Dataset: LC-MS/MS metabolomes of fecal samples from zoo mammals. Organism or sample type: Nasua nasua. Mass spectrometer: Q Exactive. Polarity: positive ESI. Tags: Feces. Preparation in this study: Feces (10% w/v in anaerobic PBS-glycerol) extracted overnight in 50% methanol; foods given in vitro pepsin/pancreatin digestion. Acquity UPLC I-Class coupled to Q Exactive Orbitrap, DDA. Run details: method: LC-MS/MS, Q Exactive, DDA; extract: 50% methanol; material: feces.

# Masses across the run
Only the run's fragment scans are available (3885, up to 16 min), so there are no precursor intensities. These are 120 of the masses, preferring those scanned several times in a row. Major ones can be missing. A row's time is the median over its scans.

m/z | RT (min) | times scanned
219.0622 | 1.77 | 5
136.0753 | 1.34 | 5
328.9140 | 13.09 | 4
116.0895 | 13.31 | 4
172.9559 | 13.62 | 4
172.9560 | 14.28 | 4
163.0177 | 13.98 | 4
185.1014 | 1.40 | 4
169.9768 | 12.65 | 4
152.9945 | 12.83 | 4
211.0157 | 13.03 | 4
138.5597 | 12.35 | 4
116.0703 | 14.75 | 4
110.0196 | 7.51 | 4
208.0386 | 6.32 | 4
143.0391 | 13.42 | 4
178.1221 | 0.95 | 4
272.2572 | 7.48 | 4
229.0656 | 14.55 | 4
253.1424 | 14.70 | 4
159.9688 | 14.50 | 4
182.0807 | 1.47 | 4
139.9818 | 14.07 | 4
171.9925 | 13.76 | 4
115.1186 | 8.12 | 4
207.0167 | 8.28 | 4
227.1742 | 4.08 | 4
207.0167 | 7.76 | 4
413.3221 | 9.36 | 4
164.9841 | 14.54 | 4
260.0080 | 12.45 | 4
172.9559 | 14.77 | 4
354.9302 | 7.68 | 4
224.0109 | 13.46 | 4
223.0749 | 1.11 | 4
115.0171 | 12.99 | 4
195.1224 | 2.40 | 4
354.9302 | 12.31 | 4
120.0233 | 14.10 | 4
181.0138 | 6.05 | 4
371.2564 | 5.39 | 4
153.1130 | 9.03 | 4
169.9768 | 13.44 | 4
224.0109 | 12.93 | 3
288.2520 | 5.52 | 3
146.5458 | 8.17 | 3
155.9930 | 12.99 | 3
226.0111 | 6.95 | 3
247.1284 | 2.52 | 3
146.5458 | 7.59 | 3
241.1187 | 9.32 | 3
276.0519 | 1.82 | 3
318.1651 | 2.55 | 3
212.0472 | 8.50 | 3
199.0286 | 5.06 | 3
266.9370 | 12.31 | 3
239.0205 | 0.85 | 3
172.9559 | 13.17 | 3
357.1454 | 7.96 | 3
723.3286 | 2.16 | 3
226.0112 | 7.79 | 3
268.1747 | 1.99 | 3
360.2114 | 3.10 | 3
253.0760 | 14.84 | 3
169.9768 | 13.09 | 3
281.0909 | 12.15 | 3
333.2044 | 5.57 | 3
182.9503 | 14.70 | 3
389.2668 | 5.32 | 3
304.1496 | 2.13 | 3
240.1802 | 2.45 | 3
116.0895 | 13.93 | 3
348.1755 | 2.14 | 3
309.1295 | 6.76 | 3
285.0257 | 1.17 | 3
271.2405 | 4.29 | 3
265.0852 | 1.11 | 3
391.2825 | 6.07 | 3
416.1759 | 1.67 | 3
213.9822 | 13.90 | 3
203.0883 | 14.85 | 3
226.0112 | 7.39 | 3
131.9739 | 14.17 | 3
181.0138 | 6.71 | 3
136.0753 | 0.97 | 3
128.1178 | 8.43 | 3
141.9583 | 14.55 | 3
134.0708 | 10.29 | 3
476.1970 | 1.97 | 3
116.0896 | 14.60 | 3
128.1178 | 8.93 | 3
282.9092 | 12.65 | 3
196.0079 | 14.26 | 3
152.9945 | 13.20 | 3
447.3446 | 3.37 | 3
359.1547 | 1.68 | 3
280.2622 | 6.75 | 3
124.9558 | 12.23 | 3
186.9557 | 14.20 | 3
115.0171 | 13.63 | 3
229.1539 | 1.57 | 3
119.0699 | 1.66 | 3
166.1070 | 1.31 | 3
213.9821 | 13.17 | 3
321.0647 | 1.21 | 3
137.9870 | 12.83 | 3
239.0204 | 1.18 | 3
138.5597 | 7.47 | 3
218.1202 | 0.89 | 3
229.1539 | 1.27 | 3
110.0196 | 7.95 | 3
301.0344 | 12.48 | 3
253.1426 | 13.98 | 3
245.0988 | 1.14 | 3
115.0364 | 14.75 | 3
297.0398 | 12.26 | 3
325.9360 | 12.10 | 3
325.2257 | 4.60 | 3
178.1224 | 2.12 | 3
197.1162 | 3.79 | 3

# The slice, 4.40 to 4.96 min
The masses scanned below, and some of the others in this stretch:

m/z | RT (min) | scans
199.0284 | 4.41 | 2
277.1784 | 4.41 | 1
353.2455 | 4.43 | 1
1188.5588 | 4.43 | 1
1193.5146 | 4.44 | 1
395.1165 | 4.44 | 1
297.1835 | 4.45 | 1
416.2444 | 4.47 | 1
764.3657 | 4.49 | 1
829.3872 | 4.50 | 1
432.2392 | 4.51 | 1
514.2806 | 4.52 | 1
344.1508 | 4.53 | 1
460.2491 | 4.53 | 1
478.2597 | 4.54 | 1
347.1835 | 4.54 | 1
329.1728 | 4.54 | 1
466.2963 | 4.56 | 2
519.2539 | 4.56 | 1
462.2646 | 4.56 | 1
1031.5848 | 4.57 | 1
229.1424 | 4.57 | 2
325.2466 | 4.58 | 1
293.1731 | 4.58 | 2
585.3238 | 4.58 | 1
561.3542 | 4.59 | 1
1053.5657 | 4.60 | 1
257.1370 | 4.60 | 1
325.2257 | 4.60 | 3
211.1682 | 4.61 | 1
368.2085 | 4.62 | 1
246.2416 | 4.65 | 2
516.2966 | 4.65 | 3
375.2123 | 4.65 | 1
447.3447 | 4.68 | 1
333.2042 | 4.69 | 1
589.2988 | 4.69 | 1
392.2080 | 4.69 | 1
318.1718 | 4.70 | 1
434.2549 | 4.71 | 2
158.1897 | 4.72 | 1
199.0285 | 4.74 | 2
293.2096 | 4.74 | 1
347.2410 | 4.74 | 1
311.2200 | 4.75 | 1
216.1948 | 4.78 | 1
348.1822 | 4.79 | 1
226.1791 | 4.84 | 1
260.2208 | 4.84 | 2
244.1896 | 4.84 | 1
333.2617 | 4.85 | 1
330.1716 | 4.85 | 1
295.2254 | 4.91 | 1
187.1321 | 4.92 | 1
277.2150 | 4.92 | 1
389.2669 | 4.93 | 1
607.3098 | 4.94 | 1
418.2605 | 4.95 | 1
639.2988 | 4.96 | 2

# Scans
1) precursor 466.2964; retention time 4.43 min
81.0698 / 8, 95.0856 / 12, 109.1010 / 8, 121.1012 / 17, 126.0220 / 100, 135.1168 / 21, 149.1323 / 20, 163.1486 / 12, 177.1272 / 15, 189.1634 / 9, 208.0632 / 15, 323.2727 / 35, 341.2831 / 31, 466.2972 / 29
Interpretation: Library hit: Taurolithocholic acid; C26H45NO5S; [M+H-H2O]+; C1CC2CC(O)CCC2(C)C2CCC3(C)C(C(C)CCC(=O)NCCS(=O)(=O)O)CCC3C12. Belongs to Lipids and lipid-like molecules / Steroids and steroid derivatives.
Peaks: 81.0698 C6H9+; 95.0856 C7H11+; 109.1010 C8H13+; 121.1012 C9H13+; 126.0220 C2H8NO3S+; 135.1168 C10H15+; 149.1323 C11H17+; 163.1486 C12H19+; 177.1272 C12H17O+; 189.1634 C14H21+; 208.0632 C7H14NO4S+ from *C(C)CCC(=O)NCCS(=O)(=O)O; 323.2727 C24H35+; 341.2831 C24H37O+; 466.2972 C26H44NO4S+ (precursor)

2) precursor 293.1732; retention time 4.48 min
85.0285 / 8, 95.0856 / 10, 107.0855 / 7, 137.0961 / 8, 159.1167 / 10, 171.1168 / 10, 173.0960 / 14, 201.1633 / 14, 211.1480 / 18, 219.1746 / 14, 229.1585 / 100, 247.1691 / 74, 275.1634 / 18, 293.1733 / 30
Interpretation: Likely formula C17H24O4 ([M+H]+, ion C17H25O4+). Confidence 0.94.
Peaks: 85.0285 C4H5O2+; 95.0856 C7H11+; 107.0855 C8H11+; 137.0961 C9H13O+; 159.1167 C12H15+; 171.1168 C13H15+; 173.0960 C12H13O+; 201.1633 C15H21+ (C2H4O4 lost); 211.1480 C16H19+; 219.1746 C15H23O+ (C2H2O3 lost); 229.1585 C16H21O+ (CH2O2 + H2O lost); 247.1691 C16H23O2+ (CH2O2 lost); 275.1634 C17H23O3+ (H2O lost); 293.1733 C17H25O4+ (precursor)
Candidates for C17H24O4 [M+H]+, with the chance of each: Aquilarabietic acid K, CC1(C(=O)O)CCCC2(C)C3CCC(=O)CC3C(=O)CC12, p=40%; CC1(C(=O)O)CCCC2(C)C1CCC13OC1C(=O)CCC23, p=6%; CC1(C(=O)O)CCCC2(C)C1CCC1=CC(=O)CCC12O, p=5%; not listed, p=49%

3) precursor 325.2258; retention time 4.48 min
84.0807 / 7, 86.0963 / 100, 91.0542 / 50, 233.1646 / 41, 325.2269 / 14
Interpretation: Putatively Denatonium (C21H29N2O, [M]+): CC[N+](CC)(CC(=O)Nc1c(C)cccc1C)Cc1ccccc1. Class: Organic acids and derivatives > Carboxylic acids and derivatives.
Peaks: 84.0807 C5H10N+; 86.0963 C5H12N+; 91.0542 C7H7+ benzyl/tropylium; 233.1646 C14H21N2O+ (C7H8 lost); 325.2269 C21H29N2O+ (precursor)

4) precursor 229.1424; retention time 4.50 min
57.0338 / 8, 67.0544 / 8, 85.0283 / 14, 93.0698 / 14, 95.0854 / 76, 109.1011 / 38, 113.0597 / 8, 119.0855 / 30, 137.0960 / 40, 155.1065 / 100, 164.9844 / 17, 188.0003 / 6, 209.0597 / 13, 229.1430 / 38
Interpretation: Likely formula C12H20O4 ([M+H]+, ion C12H21O4+). Confidence 0.94.
Peaks: 57.0338 C3H5O+; 67.0544 C5H7+; 85.0283 C4H5O2+; 93.0698 C7H9+; 95.0854 C7H11+; 109.1011 C8H13+; 113.0597 C6H9O2+; 119.0855 C9H11+; 137.0960 C9H13O+ (C3H8O3 lost); 155.1065 C9H15O2+ (C3H6O2 lost); 229.1430 C12H21O4+ (precursor)

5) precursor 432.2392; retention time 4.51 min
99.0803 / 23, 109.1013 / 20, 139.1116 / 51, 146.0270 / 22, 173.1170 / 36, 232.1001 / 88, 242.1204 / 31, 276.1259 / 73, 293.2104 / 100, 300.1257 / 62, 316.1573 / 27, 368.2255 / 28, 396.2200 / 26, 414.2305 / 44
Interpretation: Likely formula C21H37NO6S ([M+H]+, ion C21H38NO6S+). Confidence 0.82.
Peaks: 99.0803 C6H11O+; 109.1013 C8H13+; 139.1116 C9H15O+; 146.0270 C5H8NO2S+; 173.1170 C9H17O3+; 232.1001 C10H18NO3S+; 242.1204 C12H20NO2S+; 276.1259 C12H22NO4S+; 293.2104 C18H29O3+; 300.1257 C14H22NO4S+; 316.1573 C15H26NO4S+; 368.2255 C20H34NO3S+ (CH2O2 + H2O lost); 396.2200 C21H34NO4S+ (2 H2O lost); 414.2305 C21H36NO5S+ (H2O lost)

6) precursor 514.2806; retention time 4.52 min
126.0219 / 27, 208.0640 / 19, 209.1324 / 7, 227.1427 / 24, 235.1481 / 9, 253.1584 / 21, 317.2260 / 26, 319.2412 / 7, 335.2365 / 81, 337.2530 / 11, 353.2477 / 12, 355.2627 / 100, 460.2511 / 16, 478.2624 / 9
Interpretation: Likely formula C26H43NO7S ([M+H]+, ion C26H44NO7S+). Confidence 0.76. Likely class: Steroids and steroid derivatives.
Peaks: 126.0219 C2H8NO3S+; 208.0640 C7H14NO4S+; 209.1324 C16H17+; 227.1427 C16H19O+; 235.1481 C18H19+; 253.1584 C18H21O+; 317.2260 C24H29+; 319.2412 C24H31+; 335.2365 C24H31O+; 337.2530 C24H33O+; 353.2477 C24H33O2+; 355.2627 C24H35O2+; 460.2511 C26H38NO4S+ (3 H2O lost); 478.2624 C26H40NO5S+ (2 H2O lost)
Candidates for C26H43NO7S [M+H]+, with the chance of each: 7-oxo-taurodeoxycholate, CC(CCC(=O)NCCS(=O)(=O)O)C1CCC2C3C(=O)CC4CC(O)CCC4(C)C3CC(O)C12C, p=7%; CC(CCC(=O)NCCS(=O)(=O)O)C1CCC23C4C(CC(O)C12C)C1(C)CCC(O)CC1CC43O, p=5%; CC(CCC(=O)NCCS(=O)(=O)O)C1CCC2C3C(=O)C(O)C4CC(O)CCC4(C)C3CCC12C (in silico), p=3%; not listed, p=85%

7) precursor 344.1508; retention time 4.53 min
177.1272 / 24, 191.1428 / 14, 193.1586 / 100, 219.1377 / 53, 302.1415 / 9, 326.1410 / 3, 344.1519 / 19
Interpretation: Ion formula probably C16H26NO5S+. Confidence 0.77.
Peaks: 177.1272 C12H17O+; 191.1428 C13H19O+; 193.1586 C13H21O+; 219.1377 C14H19O2+; 302.1415 C14H24NO4S+ (C2H2O lost); 344.1519 C16H26NO5S+ (precursor)

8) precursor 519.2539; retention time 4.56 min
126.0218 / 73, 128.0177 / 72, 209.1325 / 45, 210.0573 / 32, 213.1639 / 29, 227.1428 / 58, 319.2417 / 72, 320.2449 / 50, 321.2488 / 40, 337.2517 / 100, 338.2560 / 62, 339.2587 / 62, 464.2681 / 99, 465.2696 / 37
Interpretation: Formula: undetermined. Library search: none.

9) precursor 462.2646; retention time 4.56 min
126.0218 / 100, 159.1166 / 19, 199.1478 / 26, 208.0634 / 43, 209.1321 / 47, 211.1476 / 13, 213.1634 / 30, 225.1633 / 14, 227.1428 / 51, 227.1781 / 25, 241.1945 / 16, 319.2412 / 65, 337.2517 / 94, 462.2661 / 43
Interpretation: Ion formula probably C26H40NO4S+. May be an in-source fragment. Confidence 0.64.
Peaks: 126.0218 C2H8NO3S+; 159.1166 C12H15+; 199.1478 C15H19+; 208.0634 C7H14NO4S+; 209.1321 C16H17+; 211.1476 C16H19+; 213.1634 C16H21+; 225.1633 C17H21+; 227.1428 C16H19O+; 241.1945 C18H25+; 319.2412 C24H31+; 337.2517 C24H33O+; 462.2661 C26H40NO4S+ (precursor)

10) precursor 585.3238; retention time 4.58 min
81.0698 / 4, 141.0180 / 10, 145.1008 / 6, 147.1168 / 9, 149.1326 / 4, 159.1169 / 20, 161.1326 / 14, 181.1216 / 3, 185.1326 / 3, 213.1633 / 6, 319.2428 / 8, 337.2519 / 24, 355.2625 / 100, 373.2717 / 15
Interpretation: Likely formula C30H48O11 ([M+H]+, ion C30H49O11+). Confidence 0.71. Likely class: Steroids and steroid derivatives.
Peaks: 141.0180 C6H5O4+; 145.1008 C11H13+; 147.1168 C11H15+; 159.1169 C12H15+; 161.1326 C12H17+; 213.1633 C16H21+; 319.2428 C24H31+; 355.2625 C24H35O2+
Candidates for C30H48O11 [M+H]+, with the chance of each: hyocholate 6-O-(beta-glucuronate), CC(CCC(=O)O)C1CCC2C3C(O)C(OC4OC(C(=O)O)C(O)C(O)C4O)C4CC(O)CCC4(C)C3CCC12C, p=8%; CC(CCC(=O)O)C1CCC2C3C(OC4OC(C(=O)O)C(O)C(O)C4O)C(O)C4CC(O)CCC4(C)C3CCC12C, p=6%; not listed, p=86%

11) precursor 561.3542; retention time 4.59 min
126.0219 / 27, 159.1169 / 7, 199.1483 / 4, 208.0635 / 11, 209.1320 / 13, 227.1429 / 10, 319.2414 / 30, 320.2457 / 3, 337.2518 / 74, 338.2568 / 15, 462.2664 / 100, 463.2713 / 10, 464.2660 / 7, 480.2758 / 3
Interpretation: Likely formula C28H49NO7S ([M+NH4]+, ion C28H53N2O7S+). Confidence 0.73.
Peaks: 126.0219 C2H8NO3S+; 159.1169 C12H15+; 199.1483 C15H19+; 208.0635 C7H14NO4S+; 227.1429 C16H19O+; 319.2414 C16H35N2O2S+; 337.2518 C16H37N2O3S+; 462.2664 C26H40NO4S+; 464.2660 C22H42NO7S+ (C6H11N lost)

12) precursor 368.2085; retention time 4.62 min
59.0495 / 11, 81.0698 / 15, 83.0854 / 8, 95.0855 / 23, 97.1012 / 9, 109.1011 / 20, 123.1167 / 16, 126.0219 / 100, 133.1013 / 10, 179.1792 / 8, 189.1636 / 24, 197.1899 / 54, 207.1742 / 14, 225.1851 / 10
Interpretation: Likely formula C16H33NO6S ([M+H]+, ion C16H34NO6S+). Confidence 0.82.
Peaks: 59.0495 C3H7O+; 81.0698 C6H9+; 83.0854 C6H11+; 95.0855 C7H11+; 97.1012 C7H13+; 109.1011 C8H13+; 123.1167 C9H15+; 126.0219 C2H8NO3S+; 133.1013 C10H13+; 179.1792 C13H23+; 189.1636 C14H21+; 197.1899 C13H25O+; 207.1742 C14H23O+; 225.1851 C14H25O2+

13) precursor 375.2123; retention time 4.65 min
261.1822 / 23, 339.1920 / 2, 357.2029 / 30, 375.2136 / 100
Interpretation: Likely formula C20H32O5 ([M+Na]+, ion C20H32NaO5+). Confidence 0.89.
Peaks: 261.1822 C15H26NaO2+; 357.2029 C20H30NaO4+ (H2O lost); 375.2136 C20H32NaO5+ (precursor)
Candidates for C20H32O5 [M+Na]+, with the chance of each: PGI2, CCCCCC(O)C=CC1C(O)CC2OC(=CCCCC(=O)O)CC21, p=46%; Prostaglandin E2, CCCCCC(O)C=CC1C(O)CC(=O)C1CC=CCCCC(=O)O, p=5%; PGD2 (LMFA03010004), CCCCCC(O)C=CC1C(=O)CC(O)C1CC=CCCCC(=O)O, p=3%; not listed, p=46%

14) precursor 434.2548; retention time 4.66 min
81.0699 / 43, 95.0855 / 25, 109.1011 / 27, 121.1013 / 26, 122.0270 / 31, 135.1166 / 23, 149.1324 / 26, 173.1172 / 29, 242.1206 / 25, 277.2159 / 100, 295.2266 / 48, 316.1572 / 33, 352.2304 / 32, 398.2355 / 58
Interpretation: Likely formula C21H39NO6S ([M+H]+, ion C21H40NO6S+). Confidence 0.76.
Peaks: 81.0699 C6H9+; 95.0855 C7H11+; 109.1011 C8H13+; 121.1013 C9H13+; 122.0270 C3H8NO2S+; 135.1166 C10H15+; 149.1324 C11H17+; 173.1172 C9H17O3+; 242.1206 C12H20NO2S+; 277.2159 C18H29O2+; 295.2266 C18H31O3+; 316.1572 C15H26NO4S+; 352.2304 C20H34NO2S+; 398.2355 C21H36NO4S+ (2 H2O lost)

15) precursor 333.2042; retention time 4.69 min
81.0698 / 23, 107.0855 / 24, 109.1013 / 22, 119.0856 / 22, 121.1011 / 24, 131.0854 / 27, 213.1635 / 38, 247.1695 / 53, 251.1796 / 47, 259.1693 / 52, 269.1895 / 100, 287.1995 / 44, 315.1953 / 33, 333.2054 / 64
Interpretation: Likely formula C20H28O4 ([M+H]+, ion C20H29O4+). Confidence 0.82.
Peaks: 81.0698 C6H9+; 107.0855 C8H11+; 109.1013 C8H13+; 119.0856 C9H11+; 121.1011 C9H13+; 131.0854 C10H11+; 213.1635 C16H21+; 247.1695 C16H23O2+ (C4H6O2 lost); 251.1796 C19H23+; 259.1693 C17H23O2+ (C3H6O2 lost); 269.1895 C19H25O+ (CH2O2 + H2O lost); 287.1995 C19H27O2+ (CH2O2 lost); 315.1953 C20H27O3+ (H2O lost); 333.2054 C20H29O4+ (precursor)
Candidates for C20H28O4 [M+H]+, with the chance of each: CC(C)(O)c1ccc2c(c1)C(O)CC1C(C)(C(=O)O)CCCC21C, p=16%; Gibberellin A12, C=C1CC23CC1CCC2C1(C)CCCC(C)(C(=O)O)C1C3C(=O)O, p=15%; C=C1CC23CC1C(O)CC2C1(C)CCCC(C)(C(=O)O)C1C3C=O, p=7%; C=C1C(=O)OC23CCC4C(C)(C(=O)O)CCCC4(C)C2CCC1C3, p=5%; not listed, p=57%

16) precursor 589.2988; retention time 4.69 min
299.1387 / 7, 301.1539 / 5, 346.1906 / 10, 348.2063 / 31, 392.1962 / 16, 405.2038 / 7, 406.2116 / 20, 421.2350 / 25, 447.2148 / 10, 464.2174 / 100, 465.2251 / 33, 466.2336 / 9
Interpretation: Likely formula C33H40N4O6 ([M+H]+, ion C33H41N4O6+). Confidence 0.85. Likely class: Tetrapyrroles and derivatives.
Peaks: 299.1387 C17H19N2O3+; 301.1539 C17H21N2O3+; 346.1906 C22H24N3O+; 348.2063 C22H26N3O+; 392.1962 C23H26N3O3+; 406.2116 C24H28N3O3+; 421.2350 C25H31N3O3+•; 464.2174 C26H30N3O5+; 466.2336 C26H32N3O5+
Candidates for C33H40N4O6 [M+H]+, with the chance of each: CC=C1C(=CC2=NC(=Cc3[nH]c(CC4NC(=O)C(CC)=C4C)c(C)c3CCC(=O)O)C(CCC(=O)O)=C2C)NC(=O)C1C (in silico), p=13%; not listed, p=87%

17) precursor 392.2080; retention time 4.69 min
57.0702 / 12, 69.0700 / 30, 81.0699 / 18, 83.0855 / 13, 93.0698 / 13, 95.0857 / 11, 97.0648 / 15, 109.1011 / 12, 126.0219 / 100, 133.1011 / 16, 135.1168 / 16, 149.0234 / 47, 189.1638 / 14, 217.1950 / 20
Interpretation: Tentatively the lipid FA 16:2;O2 amide of taurine (C18H33NO6S, [M+H]+). Confidence 0.50.
Peaks: 57.0702 C4H9+; 69.0700 C5H9+; 81.0699 C6H9+; 83.0855 C6H11+; 93.0698 C7H9+; 95.0857 C7H11+; 97.0648 C6H9O+; 109.1011 C8H13+; 126.0219 C2H8NO3S+; 133.1011 C10H13+; 135.1168 C10H15+; 149.0234 C8H5O3+; 189.1638 C14H21+; 217.1950 C16H25+

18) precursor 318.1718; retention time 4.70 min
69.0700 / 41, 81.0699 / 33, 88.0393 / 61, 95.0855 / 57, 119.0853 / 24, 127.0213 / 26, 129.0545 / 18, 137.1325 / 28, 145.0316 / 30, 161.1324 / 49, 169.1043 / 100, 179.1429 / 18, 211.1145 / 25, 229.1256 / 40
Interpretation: Likely formula C15H27NO4S ([M+H]+, ion C15H28NO4S+). Confidence 0.74. Likely class: Carboxylic acids and derivatives.
Peaks: 69.0700 C5H9+; 81.0699 C6H9+; 88.0393 C3H6NO2+; 95.0855 C7H11+; 119.0853 C9H11+; 127.0213 C6H7OS+; 129.0545 C6H9O3+; 137.1325 C10H17+; 145.0316 C6H9O2S+; 161.1324 C12H17+; 169.1043 C10H17S+; 179.1429 C12H19O+; 211.1145 C12H19OS+; 229.1256 C12H21O2S+ (C3H7NO2 lost)
Candidates for C15H27NO4S [M+H]+, with the chance of each: CCCCCCC=CCC(CC(=O)O)SCC(N)C(=O)O (in silico), p=5%; CCCCCCCC1CC(SCC(N)C(=O)O)CC(=O)O1 (in silico), p=5%; not listed, p=90%

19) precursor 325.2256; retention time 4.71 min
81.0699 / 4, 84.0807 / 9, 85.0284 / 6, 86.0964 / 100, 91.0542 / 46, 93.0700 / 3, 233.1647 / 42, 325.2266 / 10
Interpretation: Level 2: Denatonium | C21H29N2O | [M]+ | CC[N+](CC)(CC(=O)Nc1c(C)cccc1C)Cc1ccccc1. Class: Organic acids and derivatives > Carboxylic acids and derivatives.
Peaks: 84.0807 C5H10N+; 86.0964 C5H12N+; 91.0542 C7H7+ benzyl/tropylium; 233.1647 C14H21N2O+ (C7H8 lost); 325.2266 C21H29N2O+ (precursor)

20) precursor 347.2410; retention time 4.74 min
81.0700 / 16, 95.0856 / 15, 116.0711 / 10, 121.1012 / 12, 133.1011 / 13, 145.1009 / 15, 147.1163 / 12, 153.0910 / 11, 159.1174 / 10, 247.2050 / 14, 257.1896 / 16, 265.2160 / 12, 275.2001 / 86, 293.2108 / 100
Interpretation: Likely formula C18H34O6 ([M+H]+, ion C18H35O6+). Confidence 0.97. Likely class: Fatty Acyls.
Peaks: 81.0700 C6H9+; 95.0856 C7H11+; 121.1012 C9H13+; 133.1011 C10H13+; 145.1009 C11H13+; 147.1163 C11H15+; 153.0910 C9H13O2+; 159.1174 C12H15+; 247.2050 C17H27O+; 257.1896 C18H25O+; 265.2160 C17H29O2+; 275.2001 C18H27O2+; 293.2108 C18H29O3+ (3 H2O lost)

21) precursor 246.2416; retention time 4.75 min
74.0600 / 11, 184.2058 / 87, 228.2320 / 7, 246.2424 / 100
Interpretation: Likely formula C14H31NO2 ([M+H]+, ion C14H32NO2+). Confidence 0.94.
Peaks: 74.0600 C3H8NO+; 184.2058 C12H26N+ (C2H6O2 lost); 228.2320 C14H30NO+ (H2O lost); 246.2424 C14H32NO2+ (precursor)

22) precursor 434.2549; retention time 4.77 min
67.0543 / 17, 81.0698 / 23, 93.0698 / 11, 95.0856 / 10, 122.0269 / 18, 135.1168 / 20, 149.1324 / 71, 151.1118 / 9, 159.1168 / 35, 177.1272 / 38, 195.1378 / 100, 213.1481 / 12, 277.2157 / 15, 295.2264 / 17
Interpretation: Likely formula C21H39NO6S ([M+H]+, ion C21H40NO6S+). Confidence 0.94.
Peaks: 67.0543 C5H7+; 81.0698 C6H9+; 93.0698 C7H9+; 95.0856 C7H11+; 122.0269 C3H8NO2S+; 135.1168 C10H15+; 149.1324 C11H17+; 151.1118 C10H15O+; 159.1168 C12H15+; 177.1272 C12H17O+; 195.1378 C12H19O2+; 213.1481 C12H21O3+; 277.2157 C18H29O2+; 295.2264 C18H31O3+
Candidates for C21H39NO6S [M+H]+, with the chance of each: CCCCCC(O)C(O)C(C=CCCCCCCCC(=O)O)SCC(N)C(=O)O (in silico), p=12%; not listed, p=88%

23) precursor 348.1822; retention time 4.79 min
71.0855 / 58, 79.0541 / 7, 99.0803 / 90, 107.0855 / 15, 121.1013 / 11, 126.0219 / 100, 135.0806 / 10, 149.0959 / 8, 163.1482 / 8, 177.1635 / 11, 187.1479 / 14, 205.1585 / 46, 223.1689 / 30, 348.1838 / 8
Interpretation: Likely formula C16H29NO5S ([M+H]+, ion C16H30NO5S+). Confidence 0.78.
Peaks: 71.0855 C5H11+; 79.0541 C6H7+; 99.0803 C6H11O+; 107.0855 C8H11+; 121.1013 C9H13+; 126.0219 C2H8NO3S+; 135.0806 C9H11O+; 149.0959 C10H13O+; 163.1482 C12H19+; 177.1635 C13H21+; 187.1479 C14H19+; 205.1585 C14H21O+; 223.1689 C14H23O2+; 348.1838 C16H30NO5S+ (precursor)

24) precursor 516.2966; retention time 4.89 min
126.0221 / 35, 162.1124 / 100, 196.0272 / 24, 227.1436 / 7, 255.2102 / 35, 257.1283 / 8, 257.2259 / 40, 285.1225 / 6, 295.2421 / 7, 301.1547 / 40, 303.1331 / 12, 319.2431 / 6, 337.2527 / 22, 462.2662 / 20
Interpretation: Likely formula C26H45NO7S ([M+H]+, ion C26H46NO7S+). Confidence 0.93. Likely class: Steroids and steroid derivatives.
Peaks: 126.0221 C2H8NO3S+; 162.1124 C7H16NO3+; 196.0272 C5H10NO5S+; 227.1436 C16H19O+; 255.2102 C19H27+; 257.2259 C19H29+; 319.2431 C24H31+; 337.2527 C24H33O+; 462.2662 C26H40NO4S+ (3 H2O lost)

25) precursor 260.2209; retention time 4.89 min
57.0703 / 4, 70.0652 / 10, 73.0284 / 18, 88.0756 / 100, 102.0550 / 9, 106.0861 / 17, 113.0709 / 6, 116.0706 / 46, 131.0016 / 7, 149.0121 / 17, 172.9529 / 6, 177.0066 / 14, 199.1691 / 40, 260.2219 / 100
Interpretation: Likely formula C14H29NO3 ([M+H]+, ion C14H30NO3+). Confidence 0.96.
Peaks: 70.0652 C4H8N+; 73.0284 C3H5O2+; 88.0756 C4H10NO+; 102.0550 C4H8NO2+; 106.0861 C4H12NO2+; 116.0706 C5H10NO2+; 199.1691 C12H23O2+ (C2H7NO lost); 260.2219 C14H30NO3+ (precursor)
Candidates for C14H29NO3 [M+H]+, with the chance of each: N,N-bis(2-hydroxyethyl)decanamide, CCCCCCCCCC(=O)N(CCO)CCO, p=41%; not listed, p=59%

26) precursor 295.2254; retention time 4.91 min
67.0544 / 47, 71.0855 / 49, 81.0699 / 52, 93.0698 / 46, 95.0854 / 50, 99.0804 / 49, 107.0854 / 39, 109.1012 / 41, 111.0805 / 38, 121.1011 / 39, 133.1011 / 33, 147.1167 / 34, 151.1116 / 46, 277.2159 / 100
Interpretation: The ion is C18H31O3+. Confidence 1.00.
Peaks: 67.0544 C5H7+; 71.0855 C5H11+; 81.0699 C6H9+; 93.0698 C7H9+; 95.0854 C7H11+; 99.0804 C6H11O+; 107.0854 C8H11+; 109.1012 C8H13+; 111.0805 C7H11O+; 121.1011 C9H13+; 133.1011 C10H13+; 147.1167 C11H15+; 151.1116 C10H15O+; 277.2159 C18H29O2+ (H2O lost)

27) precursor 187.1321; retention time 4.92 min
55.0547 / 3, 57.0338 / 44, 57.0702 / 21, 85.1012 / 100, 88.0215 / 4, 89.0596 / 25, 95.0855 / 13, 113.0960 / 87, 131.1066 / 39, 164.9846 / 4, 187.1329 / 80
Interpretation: The ion is C10H19O3+. Confidence 1.00.
Peaks: 57.0338 C3H5O+; 57.0702 C4H9+; 85.1012 C6H13+; 89.0596 C4H9O2+ (C6H10O lost); 95.0855 C7H11+ (C3H8O3 lost); 113.0960 C7H13O+ (C3H6O2 lost); 131.1066 C7H15O2+ (C3H4O lost); 187.1329 C10H19O3+ (precursor)

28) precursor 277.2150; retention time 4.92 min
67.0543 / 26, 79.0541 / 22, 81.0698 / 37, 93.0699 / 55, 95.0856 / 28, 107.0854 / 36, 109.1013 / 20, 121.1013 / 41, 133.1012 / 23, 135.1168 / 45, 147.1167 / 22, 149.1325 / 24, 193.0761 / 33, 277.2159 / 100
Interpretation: The ion is C18H29O2+. Confidence 1.00.
Peaks: 67.0543 C5H7+; 79.0541 C6H7+; 81.0698 C6H9+; 93.0699 C7H9+; 95.0856 C7H11+; 107.0854 C8H11+; 109.1013 C8H13+; 121.1013 C9H13+; 133.1012 C10H13+; 135.1168 C10H15+; 147.1167 C11H15+; 149.1325 C11H17+; 277.2159 C18H29O2+ (precursor)

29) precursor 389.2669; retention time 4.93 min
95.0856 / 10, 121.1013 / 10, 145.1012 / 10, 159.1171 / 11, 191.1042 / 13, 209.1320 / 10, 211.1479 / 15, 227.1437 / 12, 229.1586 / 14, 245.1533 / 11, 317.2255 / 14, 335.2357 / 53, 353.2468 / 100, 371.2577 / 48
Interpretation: The ion is C24H37O4+. Confidence 1.00. Likely class: Steroids and steroid derivatives.
Peaks: 95.0856 C7H11+; 121.1013 C9H13+; 145.1012 C11H13+; 159.1171 C12H15+; 209.1320 C16H17+; 211.1479 C16H19+; 227.1437 C16H19O+; 229.1586 C16H21O+; 245.1533 C16H21O2+; 317.2255 C24H29+; 335.2357 C24H31O+ (3 H2O lost); 353.2468 C24H33O2+ (2 H2O lost); 371.2577 C24H35O3+ (H2O lost)

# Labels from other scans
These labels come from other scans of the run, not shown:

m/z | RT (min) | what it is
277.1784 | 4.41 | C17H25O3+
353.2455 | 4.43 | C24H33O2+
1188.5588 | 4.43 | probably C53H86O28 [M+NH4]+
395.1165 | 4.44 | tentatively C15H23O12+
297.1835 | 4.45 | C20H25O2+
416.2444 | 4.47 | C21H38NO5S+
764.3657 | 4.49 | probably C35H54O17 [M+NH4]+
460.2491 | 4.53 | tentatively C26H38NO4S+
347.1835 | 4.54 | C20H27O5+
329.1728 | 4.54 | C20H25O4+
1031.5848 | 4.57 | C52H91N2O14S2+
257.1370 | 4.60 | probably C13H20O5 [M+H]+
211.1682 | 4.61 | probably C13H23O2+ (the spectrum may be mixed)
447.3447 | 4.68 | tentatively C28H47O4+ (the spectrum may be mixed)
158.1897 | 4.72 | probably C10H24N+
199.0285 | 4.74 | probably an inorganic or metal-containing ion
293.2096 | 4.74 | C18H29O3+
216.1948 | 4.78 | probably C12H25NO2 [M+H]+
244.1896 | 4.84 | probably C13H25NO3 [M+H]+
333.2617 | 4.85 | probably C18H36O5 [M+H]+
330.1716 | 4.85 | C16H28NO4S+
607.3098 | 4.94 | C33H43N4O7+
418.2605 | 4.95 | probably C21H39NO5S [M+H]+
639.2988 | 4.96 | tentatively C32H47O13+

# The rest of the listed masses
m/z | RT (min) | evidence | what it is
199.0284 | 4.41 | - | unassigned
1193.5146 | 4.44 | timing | probably [M+Na]+ of the molecule that gives 1188.5588 (C53H86O28)
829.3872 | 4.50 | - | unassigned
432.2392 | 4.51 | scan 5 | probably C21H37NO6S [M+H]+
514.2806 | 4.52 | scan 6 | probably C26H43NO7S [M+H]+
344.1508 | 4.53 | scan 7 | tentatively C16H26NO5S+
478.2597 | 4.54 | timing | probably [M+H-2H2O]+ of the molecule that gives 514.2806 (C26H43NO7S)
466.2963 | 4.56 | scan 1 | putatively Taurolithocholic acid, C26H45NO5S [M+H-H2O]+
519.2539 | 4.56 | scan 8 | unassigned
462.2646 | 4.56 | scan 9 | tentatively C26H40NO4S+
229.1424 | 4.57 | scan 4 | probably C12H20O4 [M+H]+
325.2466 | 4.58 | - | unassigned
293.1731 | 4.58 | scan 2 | probably C17H24O4 [M+H]+
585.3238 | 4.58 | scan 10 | probably C30H48O11 [M+H]+
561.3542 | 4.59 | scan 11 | probably C28H49NO7S [M+NH4]+
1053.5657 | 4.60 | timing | probably [2M+Na]+ of the molecule that gives 516.2966 (C26H45NO7S)
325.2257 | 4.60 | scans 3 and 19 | putatively Denatonium, C21H29N2O [M]+, usually a lab contaminant
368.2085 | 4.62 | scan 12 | probably C16H33NO6S [M+H]+
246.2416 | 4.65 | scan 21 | probably C14H31NO2 [M+H]+
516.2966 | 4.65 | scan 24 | probably C26H45NO7S [M+H]+
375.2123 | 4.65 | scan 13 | probably C20H32O5 [M+Na]+
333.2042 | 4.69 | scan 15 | probably C20H28O4 [M+H]+
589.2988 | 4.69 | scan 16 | probably C33H40N4O6 [M+H]+
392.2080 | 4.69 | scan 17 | tentatively FA 16:2;O2 amide of taurine, C18H33NO6S [M+H]+
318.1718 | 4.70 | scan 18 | probably C15H27NO4S [M+H]+
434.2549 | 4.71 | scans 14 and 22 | probably C21H39NO6S [M+H]+
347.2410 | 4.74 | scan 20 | probably C18H34O6 [M+H]+
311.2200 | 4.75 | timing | probably [M+H-2H2O]+ of the molecule that gives 347.2410 (C18H34O6)
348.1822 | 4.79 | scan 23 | probably C16H29NO5S [M+H]+
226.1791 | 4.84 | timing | probably [M+H-H2O]+ of the molecule that gives 244.1896 (C13H25NO3)
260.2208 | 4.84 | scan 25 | probably C14H29NO3 [M+H]+
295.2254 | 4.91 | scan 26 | C18H31O3+
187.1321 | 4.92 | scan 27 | C10H19O3+
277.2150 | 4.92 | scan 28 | C18H29O2+
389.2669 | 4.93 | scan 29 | C24H37O4+

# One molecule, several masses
- At 4.43 min, 2 masses probably come from one molecule, C53H86O28: 1188.5588 [M+NH4]+ and 1193.5146 [M+Na]+.
- At 4.52 min, 2 masses probably come from one molecule, C26H43NO7S: 514.2806 [M+H]+ and 478.2597 [M+H-2H2O]+.
- At 4.65 min, 2 masses probably come from one molecule, C26H45NO7S: 516.2966 [M+H]+ and 1053.5657 [2M+Na]+.
- At 4.74 min, 2 masses probably come from one molecule, C18H34O6: 347.2410 [M+H]+ and 311.2200 [M+H-2H2O]+.
- At 4.84 min, 2 masses probably come from one molecule, C13H25NO3: 244.1896 [M+H]+ and 226.1791 [M+H-H2O]+.